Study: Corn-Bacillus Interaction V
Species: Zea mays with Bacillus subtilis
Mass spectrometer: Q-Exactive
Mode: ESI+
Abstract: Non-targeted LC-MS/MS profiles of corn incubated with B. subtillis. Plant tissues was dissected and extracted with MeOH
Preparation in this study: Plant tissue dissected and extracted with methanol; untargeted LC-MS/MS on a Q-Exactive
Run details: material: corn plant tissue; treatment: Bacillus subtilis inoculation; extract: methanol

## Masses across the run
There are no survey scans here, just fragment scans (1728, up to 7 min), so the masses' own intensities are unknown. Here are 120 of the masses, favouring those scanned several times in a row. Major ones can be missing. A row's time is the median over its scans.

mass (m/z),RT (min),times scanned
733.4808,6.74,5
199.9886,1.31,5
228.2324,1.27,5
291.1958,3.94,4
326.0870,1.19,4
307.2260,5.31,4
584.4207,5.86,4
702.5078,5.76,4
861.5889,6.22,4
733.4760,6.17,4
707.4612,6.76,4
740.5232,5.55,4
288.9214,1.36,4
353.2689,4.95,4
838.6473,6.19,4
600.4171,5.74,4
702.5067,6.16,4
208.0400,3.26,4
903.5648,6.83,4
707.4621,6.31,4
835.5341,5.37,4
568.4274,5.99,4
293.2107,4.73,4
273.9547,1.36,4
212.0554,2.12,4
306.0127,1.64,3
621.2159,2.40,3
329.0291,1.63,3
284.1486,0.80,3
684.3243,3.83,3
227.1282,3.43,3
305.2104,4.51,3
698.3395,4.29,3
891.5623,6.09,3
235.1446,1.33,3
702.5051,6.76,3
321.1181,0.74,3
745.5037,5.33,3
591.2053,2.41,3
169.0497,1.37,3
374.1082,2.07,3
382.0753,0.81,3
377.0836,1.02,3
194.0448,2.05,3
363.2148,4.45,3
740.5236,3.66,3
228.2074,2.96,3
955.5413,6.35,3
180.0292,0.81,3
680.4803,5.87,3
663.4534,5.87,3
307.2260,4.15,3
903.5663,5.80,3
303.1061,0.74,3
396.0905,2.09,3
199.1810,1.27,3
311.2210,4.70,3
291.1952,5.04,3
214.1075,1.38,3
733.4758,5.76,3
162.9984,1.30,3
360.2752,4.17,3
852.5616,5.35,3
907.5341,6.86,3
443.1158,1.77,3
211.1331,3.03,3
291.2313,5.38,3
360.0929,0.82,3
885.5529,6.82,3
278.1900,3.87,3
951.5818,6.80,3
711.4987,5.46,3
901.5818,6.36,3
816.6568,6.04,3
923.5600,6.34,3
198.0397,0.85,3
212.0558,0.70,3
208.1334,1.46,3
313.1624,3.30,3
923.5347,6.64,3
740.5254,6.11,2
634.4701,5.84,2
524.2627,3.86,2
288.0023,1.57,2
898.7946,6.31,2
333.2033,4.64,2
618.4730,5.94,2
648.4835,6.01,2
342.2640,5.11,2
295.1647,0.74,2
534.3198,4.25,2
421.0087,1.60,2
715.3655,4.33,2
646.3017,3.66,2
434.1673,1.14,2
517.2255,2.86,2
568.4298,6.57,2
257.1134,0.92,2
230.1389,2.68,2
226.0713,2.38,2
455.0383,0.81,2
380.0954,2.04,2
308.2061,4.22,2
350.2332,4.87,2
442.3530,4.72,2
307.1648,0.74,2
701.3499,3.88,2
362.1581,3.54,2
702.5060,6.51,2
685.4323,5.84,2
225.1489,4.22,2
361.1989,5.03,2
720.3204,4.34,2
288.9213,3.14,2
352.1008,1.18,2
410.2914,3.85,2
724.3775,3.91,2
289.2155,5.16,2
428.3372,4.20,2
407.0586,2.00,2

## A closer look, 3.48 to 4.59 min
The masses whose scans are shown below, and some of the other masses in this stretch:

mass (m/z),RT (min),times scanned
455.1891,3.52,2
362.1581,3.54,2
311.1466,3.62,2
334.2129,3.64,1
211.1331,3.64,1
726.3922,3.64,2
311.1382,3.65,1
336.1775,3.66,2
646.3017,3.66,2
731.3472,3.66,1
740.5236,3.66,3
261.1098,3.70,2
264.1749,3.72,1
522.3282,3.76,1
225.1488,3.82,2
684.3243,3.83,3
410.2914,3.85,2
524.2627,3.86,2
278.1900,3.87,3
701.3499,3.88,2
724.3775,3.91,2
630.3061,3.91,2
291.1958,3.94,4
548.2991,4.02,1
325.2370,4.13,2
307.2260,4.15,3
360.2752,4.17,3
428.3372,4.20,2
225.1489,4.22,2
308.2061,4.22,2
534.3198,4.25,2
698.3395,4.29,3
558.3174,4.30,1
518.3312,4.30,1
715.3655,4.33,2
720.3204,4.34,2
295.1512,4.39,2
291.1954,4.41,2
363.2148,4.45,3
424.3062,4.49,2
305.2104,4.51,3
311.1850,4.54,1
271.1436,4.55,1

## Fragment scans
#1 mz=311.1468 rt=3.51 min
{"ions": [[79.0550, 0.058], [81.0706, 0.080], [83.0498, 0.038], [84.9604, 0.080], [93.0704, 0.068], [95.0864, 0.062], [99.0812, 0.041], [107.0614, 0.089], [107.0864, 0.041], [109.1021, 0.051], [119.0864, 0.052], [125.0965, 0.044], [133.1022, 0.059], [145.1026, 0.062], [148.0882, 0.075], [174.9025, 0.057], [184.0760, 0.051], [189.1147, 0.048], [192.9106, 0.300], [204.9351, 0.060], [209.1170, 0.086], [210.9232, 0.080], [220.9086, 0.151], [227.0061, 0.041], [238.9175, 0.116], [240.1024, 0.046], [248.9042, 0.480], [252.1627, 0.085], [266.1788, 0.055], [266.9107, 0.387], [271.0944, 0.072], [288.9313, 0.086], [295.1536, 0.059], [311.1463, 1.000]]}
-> Best ion formula, uncertain: C14H24NaO6+. This ion alone may not settle the call. Some main peaks are unassigned, so the spectrum may be mixed.

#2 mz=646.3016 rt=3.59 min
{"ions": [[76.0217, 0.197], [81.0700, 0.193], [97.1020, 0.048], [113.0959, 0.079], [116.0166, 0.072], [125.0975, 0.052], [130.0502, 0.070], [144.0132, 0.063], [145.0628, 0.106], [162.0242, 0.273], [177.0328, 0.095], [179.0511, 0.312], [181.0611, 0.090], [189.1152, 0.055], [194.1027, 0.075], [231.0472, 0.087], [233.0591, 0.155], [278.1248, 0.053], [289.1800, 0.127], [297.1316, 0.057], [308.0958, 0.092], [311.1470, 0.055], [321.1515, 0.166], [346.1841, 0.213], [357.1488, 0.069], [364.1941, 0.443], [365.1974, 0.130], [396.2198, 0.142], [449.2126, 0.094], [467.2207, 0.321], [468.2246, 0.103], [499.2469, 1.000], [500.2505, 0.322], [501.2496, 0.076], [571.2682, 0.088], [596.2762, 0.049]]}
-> By mass alone: 130.0502 C5H8NO3+, 81.0700 C6H9+.

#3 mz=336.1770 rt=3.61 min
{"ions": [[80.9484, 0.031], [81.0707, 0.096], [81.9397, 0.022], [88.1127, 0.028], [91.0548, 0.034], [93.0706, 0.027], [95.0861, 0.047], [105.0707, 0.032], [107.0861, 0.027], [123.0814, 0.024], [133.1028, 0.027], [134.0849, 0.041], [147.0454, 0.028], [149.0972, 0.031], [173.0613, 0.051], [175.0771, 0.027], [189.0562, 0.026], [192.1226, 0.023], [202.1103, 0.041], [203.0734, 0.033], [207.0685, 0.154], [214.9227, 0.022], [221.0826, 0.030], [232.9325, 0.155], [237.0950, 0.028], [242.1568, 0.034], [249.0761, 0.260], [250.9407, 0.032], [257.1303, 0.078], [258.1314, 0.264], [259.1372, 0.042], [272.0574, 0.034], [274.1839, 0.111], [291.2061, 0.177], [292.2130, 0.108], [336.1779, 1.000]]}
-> Best ion formula, uncertain: C16H27NNaO5+. This ion alone may not settle the call.

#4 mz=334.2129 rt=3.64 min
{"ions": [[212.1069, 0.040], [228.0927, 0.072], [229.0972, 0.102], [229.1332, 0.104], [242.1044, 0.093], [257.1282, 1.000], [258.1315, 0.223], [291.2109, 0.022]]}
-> Best ion formula, uncertain: C18H28N3O3+. Confidence 0.80.
Assigned peaks: m/z 229.1332 C14H17N2O+; m/z 257.1282 C15H17N2O2+

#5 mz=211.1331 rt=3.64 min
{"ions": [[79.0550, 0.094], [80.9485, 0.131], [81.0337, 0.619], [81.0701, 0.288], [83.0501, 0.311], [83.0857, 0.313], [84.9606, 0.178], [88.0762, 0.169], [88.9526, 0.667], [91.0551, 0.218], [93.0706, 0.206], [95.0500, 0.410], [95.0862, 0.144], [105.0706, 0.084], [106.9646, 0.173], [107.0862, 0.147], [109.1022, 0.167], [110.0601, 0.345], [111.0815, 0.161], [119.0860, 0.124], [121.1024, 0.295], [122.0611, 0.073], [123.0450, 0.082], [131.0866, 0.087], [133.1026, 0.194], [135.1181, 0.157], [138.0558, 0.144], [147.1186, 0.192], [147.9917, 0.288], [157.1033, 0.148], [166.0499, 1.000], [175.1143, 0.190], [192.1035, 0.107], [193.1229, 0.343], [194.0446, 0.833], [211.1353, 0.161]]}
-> The ion is C12H19O3+. This scan alone may not settle the call.

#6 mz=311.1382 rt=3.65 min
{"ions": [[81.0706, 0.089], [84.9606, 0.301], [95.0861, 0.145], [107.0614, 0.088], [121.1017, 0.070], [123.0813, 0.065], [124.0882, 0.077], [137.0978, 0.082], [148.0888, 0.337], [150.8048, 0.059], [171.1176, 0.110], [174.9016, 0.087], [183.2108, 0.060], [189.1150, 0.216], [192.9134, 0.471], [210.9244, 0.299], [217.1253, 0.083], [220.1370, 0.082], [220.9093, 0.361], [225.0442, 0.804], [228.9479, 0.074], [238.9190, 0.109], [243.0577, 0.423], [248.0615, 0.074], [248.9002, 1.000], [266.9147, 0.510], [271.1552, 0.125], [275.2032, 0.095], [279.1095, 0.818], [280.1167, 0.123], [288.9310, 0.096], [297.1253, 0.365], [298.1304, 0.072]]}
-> By mass alone: 171.1176 C13H15+, 123.0813 C8H11O+, 121.1017 C9H13+, 95.0861 C7H11+, 81.0706 C6H9+.

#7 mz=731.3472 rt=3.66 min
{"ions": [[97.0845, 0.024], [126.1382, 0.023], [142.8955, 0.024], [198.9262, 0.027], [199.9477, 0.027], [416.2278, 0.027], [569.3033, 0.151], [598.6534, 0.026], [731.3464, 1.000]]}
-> Best ion formula, uncertain: C33H56NaO16+. This ion alone may not settle the call.

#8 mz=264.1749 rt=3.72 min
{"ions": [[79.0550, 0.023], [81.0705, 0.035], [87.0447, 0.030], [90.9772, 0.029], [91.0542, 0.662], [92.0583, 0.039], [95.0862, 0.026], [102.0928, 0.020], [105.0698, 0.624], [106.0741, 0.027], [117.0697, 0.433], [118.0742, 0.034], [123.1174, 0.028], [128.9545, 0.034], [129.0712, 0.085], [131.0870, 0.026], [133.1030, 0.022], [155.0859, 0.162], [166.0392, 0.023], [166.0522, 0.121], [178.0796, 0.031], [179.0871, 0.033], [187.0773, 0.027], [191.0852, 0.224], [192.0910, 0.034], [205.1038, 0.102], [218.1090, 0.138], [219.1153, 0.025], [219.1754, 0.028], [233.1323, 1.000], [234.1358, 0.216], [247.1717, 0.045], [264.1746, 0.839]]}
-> The ion is C19H22N+. Confidence 1.00.
Assigned peaks: m/z 91.0542 C7H7+; m/z 105.0698 C8H9+; m/z 117.0697 C9H9+; m/z 155.0859 C12H11+; m/z 191.0852 C15H11+; m/z 218.1090 C17H14+•; m/z 233.1323 C18H17+; m/z 264.1746 C19H22N+ precursor

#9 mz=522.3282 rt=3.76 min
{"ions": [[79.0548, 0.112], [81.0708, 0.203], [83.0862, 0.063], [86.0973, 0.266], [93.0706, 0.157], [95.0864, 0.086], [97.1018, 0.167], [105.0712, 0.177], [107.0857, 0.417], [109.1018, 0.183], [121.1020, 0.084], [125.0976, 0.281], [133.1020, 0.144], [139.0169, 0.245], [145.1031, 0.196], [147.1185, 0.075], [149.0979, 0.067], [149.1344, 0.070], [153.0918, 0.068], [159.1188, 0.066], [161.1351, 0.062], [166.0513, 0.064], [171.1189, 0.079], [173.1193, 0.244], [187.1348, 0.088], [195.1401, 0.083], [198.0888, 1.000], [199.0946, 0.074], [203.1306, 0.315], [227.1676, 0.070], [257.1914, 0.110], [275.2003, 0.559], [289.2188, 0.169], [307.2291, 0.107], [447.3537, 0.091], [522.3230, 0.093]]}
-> The ion is C25H48NO10+. Confidence 0.93.
Assigned peaks: m/z 79.0548 C6H7+; m/z 81.0708 C6H9+; m/z 83.0862 C6H11+; m/z 93.0706 C7H9+; m/z 95.0864 C7H11+; m/z 97.1018 C7H13+; m/z 107.0857 C8H11+; m/z 109.1018 C8H13+; m/z 121.1020 C9H13+; m/z 133.1020 C10H13+; m/z 153.0918 C9H13O2+; m/z 173.1193 C12H15N+•; m/z 198.0888 C10H14O4+•; m/z 203.1306 C13H17NO+•; m/z 257.1914 C18H25O+; m/z 275.2003 C18H27O2+; m/z 522.3230 C25H48NO10+ precursor

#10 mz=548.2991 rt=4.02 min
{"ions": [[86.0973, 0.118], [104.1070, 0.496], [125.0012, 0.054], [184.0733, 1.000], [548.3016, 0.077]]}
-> By mass alone: 104.1070 C5H14NO+, 86.0973 C5H12N+. Commonly read as 104.1070 (choline), though other structures fit.

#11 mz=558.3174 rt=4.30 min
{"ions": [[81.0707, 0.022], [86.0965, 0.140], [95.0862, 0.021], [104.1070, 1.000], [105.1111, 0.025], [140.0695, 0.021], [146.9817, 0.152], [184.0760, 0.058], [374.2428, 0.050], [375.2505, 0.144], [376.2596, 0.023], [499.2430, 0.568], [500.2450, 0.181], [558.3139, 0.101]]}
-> Ion C26H50NNaO8P+, likely [M+Na]+ of C26H50NO8P; structure open. Confidence 0.97.
Assigned peaks: m/z 86.0965 C5H12N+; m/z 104.1070 C5H14NO+; m/z 146.9817 C2H5NaO4P+; m/z 184.0760 C12H10NO+; m/z 499.2430 C23H41NaO8P+; m/z 558.3139 C26H50NNaO8P+ precursor

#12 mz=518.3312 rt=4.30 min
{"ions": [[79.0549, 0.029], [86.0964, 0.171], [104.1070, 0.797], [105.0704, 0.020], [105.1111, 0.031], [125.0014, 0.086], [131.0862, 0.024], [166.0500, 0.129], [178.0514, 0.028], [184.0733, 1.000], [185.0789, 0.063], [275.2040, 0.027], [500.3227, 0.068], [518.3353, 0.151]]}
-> By mass alone: 104.1070 C5H14NO+, 86.0964 C5H12N+. Commonly read as 104.1070 (choline), though other structures fit.

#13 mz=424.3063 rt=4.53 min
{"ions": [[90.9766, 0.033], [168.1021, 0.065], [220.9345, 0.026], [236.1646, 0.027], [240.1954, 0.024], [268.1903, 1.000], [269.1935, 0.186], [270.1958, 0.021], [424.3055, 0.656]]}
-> Formula candidates: C24H42NO5+ 0.56. If C24H42NO5+: assigned ions: 268.1903 C15H26NO3+, 168.1021 C9H14NO2+.

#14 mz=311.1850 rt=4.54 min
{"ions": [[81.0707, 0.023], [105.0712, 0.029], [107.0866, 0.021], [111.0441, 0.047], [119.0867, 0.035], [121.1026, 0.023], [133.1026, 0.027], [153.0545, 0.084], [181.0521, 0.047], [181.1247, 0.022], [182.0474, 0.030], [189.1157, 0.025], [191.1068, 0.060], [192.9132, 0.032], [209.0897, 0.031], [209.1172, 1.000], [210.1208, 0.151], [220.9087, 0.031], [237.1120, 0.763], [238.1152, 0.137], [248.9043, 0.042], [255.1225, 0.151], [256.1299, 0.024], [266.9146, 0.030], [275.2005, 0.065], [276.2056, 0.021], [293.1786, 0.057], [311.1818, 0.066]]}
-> Best ion formula, uncertain: C17H27O5+. This scan alone may not settle the call. Confidence 0.81.
Assigned peaks: m/z 111.0441 C6H7O2+; m/z 153.0545 C8H9O3+; m/z 191.1068 C12H15O2+; m/z 209.1172 C12H17O3+; m/z 237.1120 C13H17O4+; m/z 255.1225 C13H19O5+; m/z 311.1818 C17H27O5+ precursor

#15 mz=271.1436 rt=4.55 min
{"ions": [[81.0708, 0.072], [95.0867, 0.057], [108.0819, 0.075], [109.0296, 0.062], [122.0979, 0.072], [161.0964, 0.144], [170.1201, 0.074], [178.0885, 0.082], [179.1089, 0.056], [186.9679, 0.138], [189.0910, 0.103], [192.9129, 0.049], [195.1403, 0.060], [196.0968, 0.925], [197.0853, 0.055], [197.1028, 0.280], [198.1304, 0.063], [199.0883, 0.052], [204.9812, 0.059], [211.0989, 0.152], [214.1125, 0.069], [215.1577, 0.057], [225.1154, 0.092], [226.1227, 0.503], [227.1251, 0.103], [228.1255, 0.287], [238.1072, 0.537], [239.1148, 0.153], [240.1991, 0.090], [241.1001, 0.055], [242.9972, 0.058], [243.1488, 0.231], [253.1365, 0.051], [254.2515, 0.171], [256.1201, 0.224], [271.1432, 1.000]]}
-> Best ion formula, uncertain: C16H19N2O2+.

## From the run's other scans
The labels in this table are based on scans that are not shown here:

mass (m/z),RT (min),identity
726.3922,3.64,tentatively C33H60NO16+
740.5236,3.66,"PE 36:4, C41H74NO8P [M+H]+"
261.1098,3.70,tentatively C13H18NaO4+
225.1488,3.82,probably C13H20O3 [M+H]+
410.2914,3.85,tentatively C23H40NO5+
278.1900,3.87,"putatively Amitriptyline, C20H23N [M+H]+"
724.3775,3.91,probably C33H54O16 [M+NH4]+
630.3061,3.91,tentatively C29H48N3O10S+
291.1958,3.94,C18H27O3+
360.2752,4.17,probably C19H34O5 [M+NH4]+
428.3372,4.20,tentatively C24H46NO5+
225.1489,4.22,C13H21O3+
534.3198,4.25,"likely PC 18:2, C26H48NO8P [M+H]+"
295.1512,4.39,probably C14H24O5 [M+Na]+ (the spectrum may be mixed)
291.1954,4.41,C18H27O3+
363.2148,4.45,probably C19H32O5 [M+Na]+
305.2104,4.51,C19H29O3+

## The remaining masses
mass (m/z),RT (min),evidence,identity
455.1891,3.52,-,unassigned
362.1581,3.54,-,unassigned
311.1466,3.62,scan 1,tentatively C14H24NaO6+ (the spectrum may be mixed)
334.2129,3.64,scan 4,tentatively C18H28N3O3+
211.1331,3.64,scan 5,probably C12H19O3+
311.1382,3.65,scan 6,unassigned
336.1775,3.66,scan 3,tentatively C16H27NNaO5+
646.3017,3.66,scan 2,unassigned
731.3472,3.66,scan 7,tentatively C33H56NaO16+
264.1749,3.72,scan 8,C19H22N+
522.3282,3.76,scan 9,C25H48NO10+
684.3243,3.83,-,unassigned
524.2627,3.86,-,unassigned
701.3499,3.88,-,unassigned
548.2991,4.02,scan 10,unassigned
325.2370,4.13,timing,probably [M+H-H2O]+ of the molecule that gives 360.2752 (C19H34O5)
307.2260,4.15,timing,probably [M+H-2H2O]+ of the molecule that gives 360.2752 (C19H34O5)
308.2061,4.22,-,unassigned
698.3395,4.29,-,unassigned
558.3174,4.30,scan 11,probably C26H50NO8P [M+Na]+
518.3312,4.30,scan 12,unassigned
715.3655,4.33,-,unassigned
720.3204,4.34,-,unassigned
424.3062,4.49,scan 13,unassigned
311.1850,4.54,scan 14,tentatively C17H27O5+
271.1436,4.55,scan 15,tentatively C16H19N2O2+

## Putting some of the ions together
- At 4.17 min, 3 masses probably come from one molecule, C19H34O5: 360.2752 [M+NH4]+, 325.2370 [M+H-H2O]+ and 307.2260 [M+H-2H2O]+.